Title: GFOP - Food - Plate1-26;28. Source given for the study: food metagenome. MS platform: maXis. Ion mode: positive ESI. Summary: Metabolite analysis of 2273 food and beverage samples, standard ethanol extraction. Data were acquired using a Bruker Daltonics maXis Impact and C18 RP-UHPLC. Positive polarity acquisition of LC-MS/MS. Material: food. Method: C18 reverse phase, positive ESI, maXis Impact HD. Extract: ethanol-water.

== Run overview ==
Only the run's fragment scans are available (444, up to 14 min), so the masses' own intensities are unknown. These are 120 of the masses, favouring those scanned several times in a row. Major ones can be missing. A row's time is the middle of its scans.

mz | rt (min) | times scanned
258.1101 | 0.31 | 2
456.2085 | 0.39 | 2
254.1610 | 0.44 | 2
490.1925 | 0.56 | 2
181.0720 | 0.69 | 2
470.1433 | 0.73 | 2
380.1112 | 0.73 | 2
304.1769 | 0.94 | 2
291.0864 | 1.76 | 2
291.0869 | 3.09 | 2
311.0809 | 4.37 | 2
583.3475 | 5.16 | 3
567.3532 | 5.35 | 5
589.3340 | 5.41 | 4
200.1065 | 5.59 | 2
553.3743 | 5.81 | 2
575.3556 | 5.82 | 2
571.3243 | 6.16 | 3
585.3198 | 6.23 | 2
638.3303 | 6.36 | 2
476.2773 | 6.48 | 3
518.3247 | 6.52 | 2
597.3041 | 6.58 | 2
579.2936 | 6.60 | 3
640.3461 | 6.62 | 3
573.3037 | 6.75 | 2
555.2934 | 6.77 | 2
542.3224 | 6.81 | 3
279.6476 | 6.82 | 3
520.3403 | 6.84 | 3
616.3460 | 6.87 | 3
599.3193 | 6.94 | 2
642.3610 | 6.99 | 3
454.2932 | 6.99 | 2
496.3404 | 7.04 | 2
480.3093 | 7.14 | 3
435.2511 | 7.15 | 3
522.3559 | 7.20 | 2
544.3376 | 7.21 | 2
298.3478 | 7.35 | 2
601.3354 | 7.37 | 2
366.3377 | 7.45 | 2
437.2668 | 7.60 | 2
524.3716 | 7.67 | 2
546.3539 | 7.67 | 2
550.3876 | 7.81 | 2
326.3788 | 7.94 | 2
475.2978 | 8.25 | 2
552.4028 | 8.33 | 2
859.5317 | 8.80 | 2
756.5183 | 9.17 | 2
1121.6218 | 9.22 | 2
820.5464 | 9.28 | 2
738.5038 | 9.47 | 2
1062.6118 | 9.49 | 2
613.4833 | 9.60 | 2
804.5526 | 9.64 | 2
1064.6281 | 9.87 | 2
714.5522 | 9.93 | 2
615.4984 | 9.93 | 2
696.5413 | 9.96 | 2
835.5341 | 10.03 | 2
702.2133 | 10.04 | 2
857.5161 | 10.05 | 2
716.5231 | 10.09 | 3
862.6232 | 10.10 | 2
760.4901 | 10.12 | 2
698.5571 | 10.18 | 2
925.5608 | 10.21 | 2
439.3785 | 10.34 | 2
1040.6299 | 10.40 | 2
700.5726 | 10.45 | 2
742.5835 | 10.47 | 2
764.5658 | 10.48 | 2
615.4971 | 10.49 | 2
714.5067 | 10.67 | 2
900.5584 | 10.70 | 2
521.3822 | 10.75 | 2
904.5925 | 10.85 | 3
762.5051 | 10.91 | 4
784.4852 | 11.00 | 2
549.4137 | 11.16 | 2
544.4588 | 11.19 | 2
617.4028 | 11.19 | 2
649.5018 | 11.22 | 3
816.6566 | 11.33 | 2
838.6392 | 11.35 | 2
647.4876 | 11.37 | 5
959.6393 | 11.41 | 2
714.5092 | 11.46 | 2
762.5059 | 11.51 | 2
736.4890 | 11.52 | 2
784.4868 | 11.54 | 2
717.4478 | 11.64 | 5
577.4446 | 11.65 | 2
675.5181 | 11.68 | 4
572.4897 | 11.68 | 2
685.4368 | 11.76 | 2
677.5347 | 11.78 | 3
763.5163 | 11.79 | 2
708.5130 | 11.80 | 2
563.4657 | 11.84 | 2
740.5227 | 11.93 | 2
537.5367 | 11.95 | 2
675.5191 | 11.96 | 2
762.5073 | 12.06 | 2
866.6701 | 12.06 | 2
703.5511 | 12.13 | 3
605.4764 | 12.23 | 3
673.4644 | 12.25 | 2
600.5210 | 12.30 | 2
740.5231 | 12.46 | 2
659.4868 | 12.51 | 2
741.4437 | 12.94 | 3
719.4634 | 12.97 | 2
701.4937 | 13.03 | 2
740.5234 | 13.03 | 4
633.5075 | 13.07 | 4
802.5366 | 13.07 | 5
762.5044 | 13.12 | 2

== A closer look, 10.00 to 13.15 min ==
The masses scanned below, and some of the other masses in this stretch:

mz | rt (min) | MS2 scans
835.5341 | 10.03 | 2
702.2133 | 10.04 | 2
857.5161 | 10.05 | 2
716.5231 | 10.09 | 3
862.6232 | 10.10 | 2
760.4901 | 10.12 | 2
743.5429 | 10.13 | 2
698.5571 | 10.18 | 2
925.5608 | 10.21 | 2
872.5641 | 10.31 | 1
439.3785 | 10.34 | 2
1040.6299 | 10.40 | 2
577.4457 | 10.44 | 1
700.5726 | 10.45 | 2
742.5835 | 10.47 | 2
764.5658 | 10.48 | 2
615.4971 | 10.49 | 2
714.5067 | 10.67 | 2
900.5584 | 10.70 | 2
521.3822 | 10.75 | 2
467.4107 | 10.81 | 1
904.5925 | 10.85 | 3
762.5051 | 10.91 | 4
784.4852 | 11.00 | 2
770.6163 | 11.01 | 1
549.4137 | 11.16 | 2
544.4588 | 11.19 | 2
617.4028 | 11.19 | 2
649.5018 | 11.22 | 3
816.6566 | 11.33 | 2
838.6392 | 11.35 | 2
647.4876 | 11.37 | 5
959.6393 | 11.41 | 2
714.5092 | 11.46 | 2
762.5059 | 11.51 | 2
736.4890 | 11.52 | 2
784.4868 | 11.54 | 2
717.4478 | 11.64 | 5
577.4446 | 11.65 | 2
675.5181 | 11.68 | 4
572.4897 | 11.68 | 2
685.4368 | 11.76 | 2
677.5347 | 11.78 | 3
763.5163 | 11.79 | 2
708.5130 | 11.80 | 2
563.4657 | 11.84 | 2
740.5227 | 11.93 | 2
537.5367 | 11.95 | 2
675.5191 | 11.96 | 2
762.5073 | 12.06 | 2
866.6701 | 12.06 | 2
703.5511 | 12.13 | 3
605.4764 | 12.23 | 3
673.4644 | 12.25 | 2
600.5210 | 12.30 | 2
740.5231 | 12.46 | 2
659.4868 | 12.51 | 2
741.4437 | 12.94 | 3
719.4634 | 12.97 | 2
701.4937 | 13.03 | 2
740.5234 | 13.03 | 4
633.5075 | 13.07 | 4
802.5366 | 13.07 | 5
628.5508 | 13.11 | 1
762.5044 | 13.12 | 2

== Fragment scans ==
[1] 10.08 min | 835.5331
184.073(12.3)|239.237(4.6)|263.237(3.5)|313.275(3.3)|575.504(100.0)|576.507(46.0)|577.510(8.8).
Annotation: Tentatively the lipid PI 34:2 (C43H79O13P, [M+H]+).
Annotated peaks:
  239.237 = C16H31O+
  575.504 = C37H67O4+

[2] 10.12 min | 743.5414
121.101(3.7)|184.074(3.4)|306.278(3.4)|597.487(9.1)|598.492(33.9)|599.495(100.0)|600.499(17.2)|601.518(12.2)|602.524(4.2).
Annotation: Likely the lipid PE 36:3 (C41H76NO8P, [M+H]+). What was isolated is the M+1 isotope of that ion.

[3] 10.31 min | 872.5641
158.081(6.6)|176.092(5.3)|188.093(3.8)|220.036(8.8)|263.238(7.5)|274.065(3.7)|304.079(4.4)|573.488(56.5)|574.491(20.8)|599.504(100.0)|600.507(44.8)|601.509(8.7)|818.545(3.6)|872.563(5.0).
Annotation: Ion formula C46H83NO12P+; adduct and structure open. Likely class: Glycerophospholipids. A better scan would help confirm this.
Annotated peaks:
  158.081 = C7H12NO3+
  220.036 = C7H11NO5P+
  304.079 = C8H19NO9P+
  573.488 = C37H65O4+
  599.504 = C39H67O4+
  872.563 = C46H83NO12P+ (precursor)

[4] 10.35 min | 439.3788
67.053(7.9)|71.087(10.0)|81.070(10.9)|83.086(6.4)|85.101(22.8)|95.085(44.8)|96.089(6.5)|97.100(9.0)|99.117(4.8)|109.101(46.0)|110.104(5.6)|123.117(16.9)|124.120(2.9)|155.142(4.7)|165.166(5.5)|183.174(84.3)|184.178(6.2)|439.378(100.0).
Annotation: Ion formula C27H51O4+; adduct and structure open. Likely class: Glycerolipids.
Annotated peaks:
  67.053 = C5H7+
  81.070 = C6H9+
  83.086 = C6H11+
  85.101 = C6H13+
  95.085 = C7H11+
  99.117 = C7H15+
  109.101 = C8H13+
  123.117 = C9H15+
  155.142 = C10H19O+
  183.174 = C12H23O+
  439.378 = C27H51O4+ (precursor)

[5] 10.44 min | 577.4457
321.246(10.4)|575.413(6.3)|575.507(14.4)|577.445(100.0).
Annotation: Best ion formula, uncertain: C35H61O6+.

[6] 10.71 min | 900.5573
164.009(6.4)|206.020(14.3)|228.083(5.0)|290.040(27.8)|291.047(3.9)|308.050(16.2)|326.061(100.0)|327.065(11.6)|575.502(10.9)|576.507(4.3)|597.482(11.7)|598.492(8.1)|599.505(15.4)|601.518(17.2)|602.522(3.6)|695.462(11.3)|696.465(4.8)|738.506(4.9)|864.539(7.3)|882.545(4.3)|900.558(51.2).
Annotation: Tentatively CCCCCC=CCC=CCCCCCCCC(=O)OC(COC(=O)CCCCCCCCCCCCCCC)COP(=O)(O)OCCNCC1(O)OCC(O)C(O)C1O or a related isomer (C45H84NO13P, [M+Na]+). Likely class: Glycerophospholipids.
Annotated peaks:
  228.083 = C8H15NNaO5+
  290.040 = C8H14NNaO7P+
  308.050 = C8H16NNaO8P+
  599.505 = C42H65NO+•
  601.518 = C39H69O4+
  738.506 = C41H73NO8P+
  882.545 = C45H82NNaO12P+ loss of H2O
  900.558 = C45H84NNaO13P+ (precursor)

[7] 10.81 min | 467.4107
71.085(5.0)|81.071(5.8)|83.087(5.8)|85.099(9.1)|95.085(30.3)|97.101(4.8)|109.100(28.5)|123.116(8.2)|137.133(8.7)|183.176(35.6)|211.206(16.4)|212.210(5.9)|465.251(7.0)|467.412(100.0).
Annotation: By mass alone: 123.116 C9H15+, 109.100 C8H13+, 97.101 C7H13+, 95.085 C7H11+.

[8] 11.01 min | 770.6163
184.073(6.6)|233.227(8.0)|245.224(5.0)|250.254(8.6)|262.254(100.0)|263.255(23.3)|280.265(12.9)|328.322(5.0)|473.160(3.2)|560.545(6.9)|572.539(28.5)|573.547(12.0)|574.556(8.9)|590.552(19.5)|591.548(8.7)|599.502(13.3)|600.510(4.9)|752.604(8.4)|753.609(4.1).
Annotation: Ion formula C44H84NO9+; adduct and structure open. A better scan would help confirm this.

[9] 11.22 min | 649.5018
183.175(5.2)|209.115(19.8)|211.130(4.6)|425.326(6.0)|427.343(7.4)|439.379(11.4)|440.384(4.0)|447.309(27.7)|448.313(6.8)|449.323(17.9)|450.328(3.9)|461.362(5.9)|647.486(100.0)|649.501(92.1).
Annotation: Best ion formula, uncertain: C37H70NaO7+. Another ion of the same compound would help confirm this.

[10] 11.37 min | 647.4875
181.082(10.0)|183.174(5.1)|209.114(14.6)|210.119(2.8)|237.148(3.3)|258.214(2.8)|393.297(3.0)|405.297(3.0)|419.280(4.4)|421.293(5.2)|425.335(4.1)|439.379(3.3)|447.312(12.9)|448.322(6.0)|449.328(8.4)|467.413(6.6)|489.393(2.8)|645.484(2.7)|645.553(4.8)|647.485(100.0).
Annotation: Ion formula C37H68NaO7+; adduct and structure open. A better scan would help confirm this.

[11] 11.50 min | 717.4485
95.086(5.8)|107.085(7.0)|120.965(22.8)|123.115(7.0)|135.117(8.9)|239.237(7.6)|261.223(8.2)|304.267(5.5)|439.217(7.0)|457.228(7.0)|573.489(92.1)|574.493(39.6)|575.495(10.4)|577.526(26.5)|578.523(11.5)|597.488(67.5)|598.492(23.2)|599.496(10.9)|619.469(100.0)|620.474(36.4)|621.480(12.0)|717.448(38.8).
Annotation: Mass differences fit H3PO4 to 619.469. By mass alone: 107.085 C8H11+.

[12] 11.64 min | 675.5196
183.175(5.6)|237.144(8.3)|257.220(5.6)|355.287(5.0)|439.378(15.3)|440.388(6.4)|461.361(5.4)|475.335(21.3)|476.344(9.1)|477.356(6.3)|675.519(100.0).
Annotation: Best ion formula, uncertain: C39H72NaO7+. A better scan would help confirm this.

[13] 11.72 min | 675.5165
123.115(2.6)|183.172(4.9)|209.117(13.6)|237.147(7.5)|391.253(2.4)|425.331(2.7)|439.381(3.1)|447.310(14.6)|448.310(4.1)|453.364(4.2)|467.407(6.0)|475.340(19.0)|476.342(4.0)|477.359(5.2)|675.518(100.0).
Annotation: Best ion formula, uncertain: C39H72NaO7+. A better scan would help confirm this.

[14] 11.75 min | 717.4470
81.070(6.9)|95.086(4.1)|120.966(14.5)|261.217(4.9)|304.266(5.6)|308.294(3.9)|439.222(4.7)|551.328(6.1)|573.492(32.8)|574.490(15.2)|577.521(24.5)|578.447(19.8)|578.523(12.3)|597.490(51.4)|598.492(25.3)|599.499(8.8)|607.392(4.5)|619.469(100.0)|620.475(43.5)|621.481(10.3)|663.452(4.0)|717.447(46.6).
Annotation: Ion C39H67NaO8P+, likely [M+Na]+ of C39H67O8P; structure open.

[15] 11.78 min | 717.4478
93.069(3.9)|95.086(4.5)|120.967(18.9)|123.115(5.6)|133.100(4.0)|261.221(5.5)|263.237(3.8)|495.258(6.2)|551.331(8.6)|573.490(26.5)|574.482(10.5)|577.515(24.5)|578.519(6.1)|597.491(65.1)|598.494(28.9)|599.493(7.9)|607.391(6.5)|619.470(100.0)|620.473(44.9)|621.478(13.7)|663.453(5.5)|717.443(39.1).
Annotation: Ion C39H67NaO8P+, likely [M+Na]+ of C39H67O8P; structure open.

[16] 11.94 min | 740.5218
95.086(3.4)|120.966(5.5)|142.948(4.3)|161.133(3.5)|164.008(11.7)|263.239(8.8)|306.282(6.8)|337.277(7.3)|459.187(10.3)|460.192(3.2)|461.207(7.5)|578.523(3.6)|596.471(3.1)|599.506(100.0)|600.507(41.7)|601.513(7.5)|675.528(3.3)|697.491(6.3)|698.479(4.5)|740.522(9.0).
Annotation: Ion formula C41H75NO8P+; adduct and structure open. A better scan would help confirm this.

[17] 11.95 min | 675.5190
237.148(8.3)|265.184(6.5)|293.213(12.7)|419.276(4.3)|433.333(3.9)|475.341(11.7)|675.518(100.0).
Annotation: Best ion formula, uncertain: C39H72NaO7+. A better scan would help confirm this.

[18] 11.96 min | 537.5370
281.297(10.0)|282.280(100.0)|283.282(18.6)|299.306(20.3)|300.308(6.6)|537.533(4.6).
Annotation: Ion formula C34H69N2O2+; adduct and structure open.

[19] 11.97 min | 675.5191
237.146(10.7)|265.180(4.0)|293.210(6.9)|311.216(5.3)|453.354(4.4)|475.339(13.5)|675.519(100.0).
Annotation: Best ion formula, uncertain: C39H72NaO7+.
Annotated peaks:
  237.146 = C12H22NaO3+
  265.180 = C16H25O3+
  293.210 = C18H29O3+
  453.354 = C25H50NaO5+
  475.339 = C27H48NaO5+
  675.519 = C39H72NaO7+ (precursor)

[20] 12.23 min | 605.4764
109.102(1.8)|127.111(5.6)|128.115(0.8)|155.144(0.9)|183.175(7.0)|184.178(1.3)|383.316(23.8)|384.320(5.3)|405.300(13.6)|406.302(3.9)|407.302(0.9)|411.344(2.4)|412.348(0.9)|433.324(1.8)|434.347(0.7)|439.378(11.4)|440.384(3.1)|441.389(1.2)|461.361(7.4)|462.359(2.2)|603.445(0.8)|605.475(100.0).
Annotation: Best ion formula, uncertain: C35H66NaO6+. A better scan would help confirm this.

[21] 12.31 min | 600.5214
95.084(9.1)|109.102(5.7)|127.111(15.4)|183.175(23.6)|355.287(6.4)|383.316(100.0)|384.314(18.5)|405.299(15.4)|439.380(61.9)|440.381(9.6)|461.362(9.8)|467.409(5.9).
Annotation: Best ion formula, uncertain: C35H70NO6+. Another ion of the same compound would help confirm this.

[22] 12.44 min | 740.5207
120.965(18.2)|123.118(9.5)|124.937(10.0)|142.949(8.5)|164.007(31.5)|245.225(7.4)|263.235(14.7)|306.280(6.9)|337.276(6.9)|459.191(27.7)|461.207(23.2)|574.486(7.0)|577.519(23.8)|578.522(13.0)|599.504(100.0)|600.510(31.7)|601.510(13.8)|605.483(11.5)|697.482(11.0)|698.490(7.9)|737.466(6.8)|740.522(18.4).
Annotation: Ion C41H75NO8P+, likely [M+H]+ of C41H74NO8P; structure open.

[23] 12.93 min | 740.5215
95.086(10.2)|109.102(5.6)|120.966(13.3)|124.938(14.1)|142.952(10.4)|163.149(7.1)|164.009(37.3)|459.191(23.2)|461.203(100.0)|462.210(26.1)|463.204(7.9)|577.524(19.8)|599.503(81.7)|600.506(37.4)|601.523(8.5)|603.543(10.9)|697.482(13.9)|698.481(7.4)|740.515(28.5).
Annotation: Best ion formula, uncertain: C41H75NO8P+. A better scan would help confirm this.

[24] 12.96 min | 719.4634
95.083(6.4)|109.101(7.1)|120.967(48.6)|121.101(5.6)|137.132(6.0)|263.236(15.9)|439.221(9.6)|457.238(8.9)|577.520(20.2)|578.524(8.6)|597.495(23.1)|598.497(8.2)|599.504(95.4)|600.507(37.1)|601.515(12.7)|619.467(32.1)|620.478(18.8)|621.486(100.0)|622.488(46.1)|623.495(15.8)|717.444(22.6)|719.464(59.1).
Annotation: Tentatively the lipid PA 36:4 (C39H69O8P, [M+Na]+).

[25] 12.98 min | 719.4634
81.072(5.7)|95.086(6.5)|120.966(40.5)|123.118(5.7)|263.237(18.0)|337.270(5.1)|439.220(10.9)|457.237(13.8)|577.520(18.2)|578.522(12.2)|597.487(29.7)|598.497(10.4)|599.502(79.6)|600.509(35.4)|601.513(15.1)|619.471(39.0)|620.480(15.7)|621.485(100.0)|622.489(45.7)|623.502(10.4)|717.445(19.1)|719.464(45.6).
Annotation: Tentatively the lipid PA 36:4 (C39H69O8P, [M+Na]+).

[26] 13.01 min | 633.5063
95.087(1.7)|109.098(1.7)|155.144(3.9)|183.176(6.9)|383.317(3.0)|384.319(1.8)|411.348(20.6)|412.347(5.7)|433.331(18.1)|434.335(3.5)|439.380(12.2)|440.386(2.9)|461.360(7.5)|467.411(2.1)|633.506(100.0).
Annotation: Ion formula C37H70NaO6+; adduct and structure open. A better scan would help confirm this.

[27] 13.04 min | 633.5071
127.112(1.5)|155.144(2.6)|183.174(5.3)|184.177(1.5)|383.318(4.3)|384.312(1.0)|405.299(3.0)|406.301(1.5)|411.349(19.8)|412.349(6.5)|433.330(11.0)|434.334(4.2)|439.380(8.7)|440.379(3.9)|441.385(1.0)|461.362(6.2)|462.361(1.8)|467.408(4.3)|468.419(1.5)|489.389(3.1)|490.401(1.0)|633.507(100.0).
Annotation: Ion formula C37H70NaO6+; adduct and structure open. A better scan would help confirm this.

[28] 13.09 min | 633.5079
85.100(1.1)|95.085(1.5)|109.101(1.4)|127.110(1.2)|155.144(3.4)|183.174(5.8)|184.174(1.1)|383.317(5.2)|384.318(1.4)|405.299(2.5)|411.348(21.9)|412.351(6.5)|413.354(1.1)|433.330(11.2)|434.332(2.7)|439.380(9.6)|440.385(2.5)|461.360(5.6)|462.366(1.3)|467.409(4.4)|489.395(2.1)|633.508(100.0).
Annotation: Ion formula C37H70NaO6+; adduct and structure open. A better scan would help confirm this.

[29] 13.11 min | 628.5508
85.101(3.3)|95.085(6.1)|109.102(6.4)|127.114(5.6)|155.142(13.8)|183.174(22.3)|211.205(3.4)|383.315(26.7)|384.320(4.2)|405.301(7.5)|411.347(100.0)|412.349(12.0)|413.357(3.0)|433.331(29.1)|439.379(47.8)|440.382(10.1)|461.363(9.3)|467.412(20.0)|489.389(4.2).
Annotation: Level 3: TG 34:0 | C37H70O6 | [M+NH4]+. Sum composition; the individual chains are not resolved.
Annotated peaks:
  95.085 = C7H11+
  109.102 = C8H13+
  155.142 = C10H19O+
  183.174 = C12H23O+
  383.315 = C23H43O4+
  411.347 = C25H47O4+
  439.379 = C27H51O4+

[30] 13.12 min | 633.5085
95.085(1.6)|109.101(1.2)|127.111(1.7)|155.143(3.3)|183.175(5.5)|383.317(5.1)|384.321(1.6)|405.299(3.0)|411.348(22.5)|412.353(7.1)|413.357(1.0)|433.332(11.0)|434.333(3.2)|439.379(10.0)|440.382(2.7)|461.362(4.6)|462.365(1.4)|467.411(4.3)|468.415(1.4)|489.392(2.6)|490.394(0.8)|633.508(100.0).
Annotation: Appears at about the same time as scan 29, and together they fit one molecule, C37H70O6, as [M+NH4]+ there and [M+Na]+ here. So this ion is probably C37H70NaO6+.

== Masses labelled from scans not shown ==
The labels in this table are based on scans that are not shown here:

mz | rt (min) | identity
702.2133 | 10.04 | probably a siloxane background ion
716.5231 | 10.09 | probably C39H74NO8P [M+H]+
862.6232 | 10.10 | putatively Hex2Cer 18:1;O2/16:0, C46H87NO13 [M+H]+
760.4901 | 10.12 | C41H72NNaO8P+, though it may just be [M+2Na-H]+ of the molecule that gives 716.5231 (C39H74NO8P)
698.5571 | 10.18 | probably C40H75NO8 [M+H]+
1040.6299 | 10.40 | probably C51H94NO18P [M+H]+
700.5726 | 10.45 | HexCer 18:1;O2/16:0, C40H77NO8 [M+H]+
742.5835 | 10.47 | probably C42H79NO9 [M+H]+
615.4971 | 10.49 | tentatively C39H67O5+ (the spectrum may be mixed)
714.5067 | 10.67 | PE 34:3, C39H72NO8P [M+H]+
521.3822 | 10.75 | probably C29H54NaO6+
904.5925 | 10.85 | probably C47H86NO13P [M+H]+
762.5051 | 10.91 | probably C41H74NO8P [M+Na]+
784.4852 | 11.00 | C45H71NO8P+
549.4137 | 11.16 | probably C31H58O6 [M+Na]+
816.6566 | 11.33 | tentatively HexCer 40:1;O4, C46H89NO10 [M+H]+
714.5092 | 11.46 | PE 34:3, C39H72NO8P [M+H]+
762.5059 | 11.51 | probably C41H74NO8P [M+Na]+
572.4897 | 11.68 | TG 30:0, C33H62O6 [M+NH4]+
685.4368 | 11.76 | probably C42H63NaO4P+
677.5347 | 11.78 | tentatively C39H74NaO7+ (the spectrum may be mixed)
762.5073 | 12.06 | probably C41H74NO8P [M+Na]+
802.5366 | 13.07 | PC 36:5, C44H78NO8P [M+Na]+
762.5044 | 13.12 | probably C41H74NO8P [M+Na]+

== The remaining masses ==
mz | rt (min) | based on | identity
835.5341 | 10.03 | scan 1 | tentatively PI 34:2, C43H79O13P [M+H]+
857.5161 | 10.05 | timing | probably [M+Na]+ of the molecule that gives 835.5341 (tentatively PI 34:2)
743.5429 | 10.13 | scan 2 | perhaps an isotope peak of C41H77NO8P+
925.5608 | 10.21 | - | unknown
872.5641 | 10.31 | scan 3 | probably C46H83NO12P+
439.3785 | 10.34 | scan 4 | C27H51O4+
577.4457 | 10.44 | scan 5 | tentatively C35H61O6+
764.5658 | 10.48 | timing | probably [M+Na]+ of the molecule that gives 742.5835 (C42H79NO9)
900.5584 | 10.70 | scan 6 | tentatively CCCCCC=CCC=CCCCCCCCC(=O)OC(COC(=O)CCCCCCCCCCCCCCC)COP(=O)(O)OCCNCC1(O)OCC(O)C(O)C1O or an isomer, C45H84NO13P [M+Na]+
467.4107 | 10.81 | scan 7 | unknown
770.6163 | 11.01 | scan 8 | probably C44H84NO9+
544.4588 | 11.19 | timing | probably [M+NH4]+ of the molecule that gives 549.4137 (C31H58O6)
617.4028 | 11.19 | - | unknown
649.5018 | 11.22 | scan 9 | tentatively C37H70NaO7+
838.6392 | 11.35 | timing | probably [M+Na]+ of the molecule that gives 816.6566 (tentatively HexCer 40:1;O4)
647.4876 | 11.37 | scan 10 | probably C37H68NaO7+
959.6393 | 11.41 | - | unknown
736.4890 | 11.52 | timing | probably [M+Na]+ of the molecule that gives 714.5092 (PE 34:3)
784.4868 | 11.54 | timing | probably [M+2Na-H]+ of the molecule that gives 762.5059 (C41H74NO8P)
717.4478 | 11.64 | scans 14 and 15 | probably C39H67O8P [M+Na]+
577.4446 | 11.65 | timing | probably [M+Na]+ of the molecule that gives 572.4897 (TG 30:0)
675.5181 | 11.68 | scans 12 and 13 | tentatively C39H72NaO7+
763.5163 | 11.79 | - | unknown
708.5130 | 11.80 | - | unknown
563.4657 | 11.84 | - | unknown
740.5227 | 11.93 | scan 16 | probably C41H75NO8P+
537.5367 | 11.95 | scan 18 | probably C34H69N2O2+
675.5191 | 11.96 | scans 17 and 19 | tentatively C39H72NaO7+
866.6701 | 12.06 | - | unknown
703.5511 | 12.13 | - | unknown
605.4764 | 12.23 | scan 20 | tentatively C35H66NaO6+
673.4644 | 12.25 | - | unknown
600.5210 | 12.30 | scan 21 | tentatively C35H70NO6+
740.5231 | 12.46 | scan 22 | probably C41H74NO8P [M+H]+
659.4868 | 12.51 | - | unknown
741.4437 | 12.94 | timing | probably [M+2Na-H]+ of the molecule that gives 719.4634 (tentatively PA 36:4)
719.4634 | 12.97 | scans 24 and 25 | tentatively PA 36:4, C39H69O8P [M+Na]+
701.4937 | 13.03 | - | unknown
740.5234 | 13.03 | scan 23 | tentatively C41H75NO8P+
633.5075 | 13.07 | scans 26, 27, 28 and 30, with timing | probably [M+Na]+ of the molecule that gives 628.5508 (TG 34:0)
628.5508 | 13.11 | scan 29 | TG 34:0, C37H70O6 [M+NH4]+

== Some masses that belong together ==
- At 10.03 min, 2 masses probably come from one molecule, tentatively PI 34:2 (C43H79O13P): 835.5341 [M+H]+ and 857.5161 [M+Na]+.
- At 10.47 min, 2 masses probably come from one molecule, C42H79NO9: 742.5835 [M+H]+ and 764.5658 [M+Na]+.
- At 11.16 min, 2 masses probably come from one molecule, C31H58O6: 549.4137 [M+Na]+ and 544.4588 [M+NH4]+.
- At 11.33 min, 2 masses probably come from one molecule, tentatively HexCer 40:1;O4 (C46H89NO10): 816.6566 [M+H]+ and 838.6392 [M+Na]+.
- At 11.46 min, 2 masses probably come from one molecule, PE 34:3 (C39H72NO8P): 714.5092 [M+H]+ and 736.4890 [M+Na]+.
- At 11.51 min, 2 masses probably come from one molecule, C41H74NO8P: 762.5059 [M+Na]+ and 784.4868 [M+2Na-H]+.
- At 11.68 min, 2 masses probably come from one molecule, TG 30:0 (C33H62O6): 572.4897 [M+NH4]+ and 577.4446 [M+Na]+.
- At 12.97 min, 2 masses probably come from one molecule, tentatively PA 36:4 (C39H69O8P): 719.4634 [M+Na]+ and 741.4437 [M+2Na-H]+.
- At 13.11 min, 2 masses probably come from one molecule, TG 34:0 (C37H70O6): 628.5508 [M+NH4]+ and 633.5075 [M+Na]+.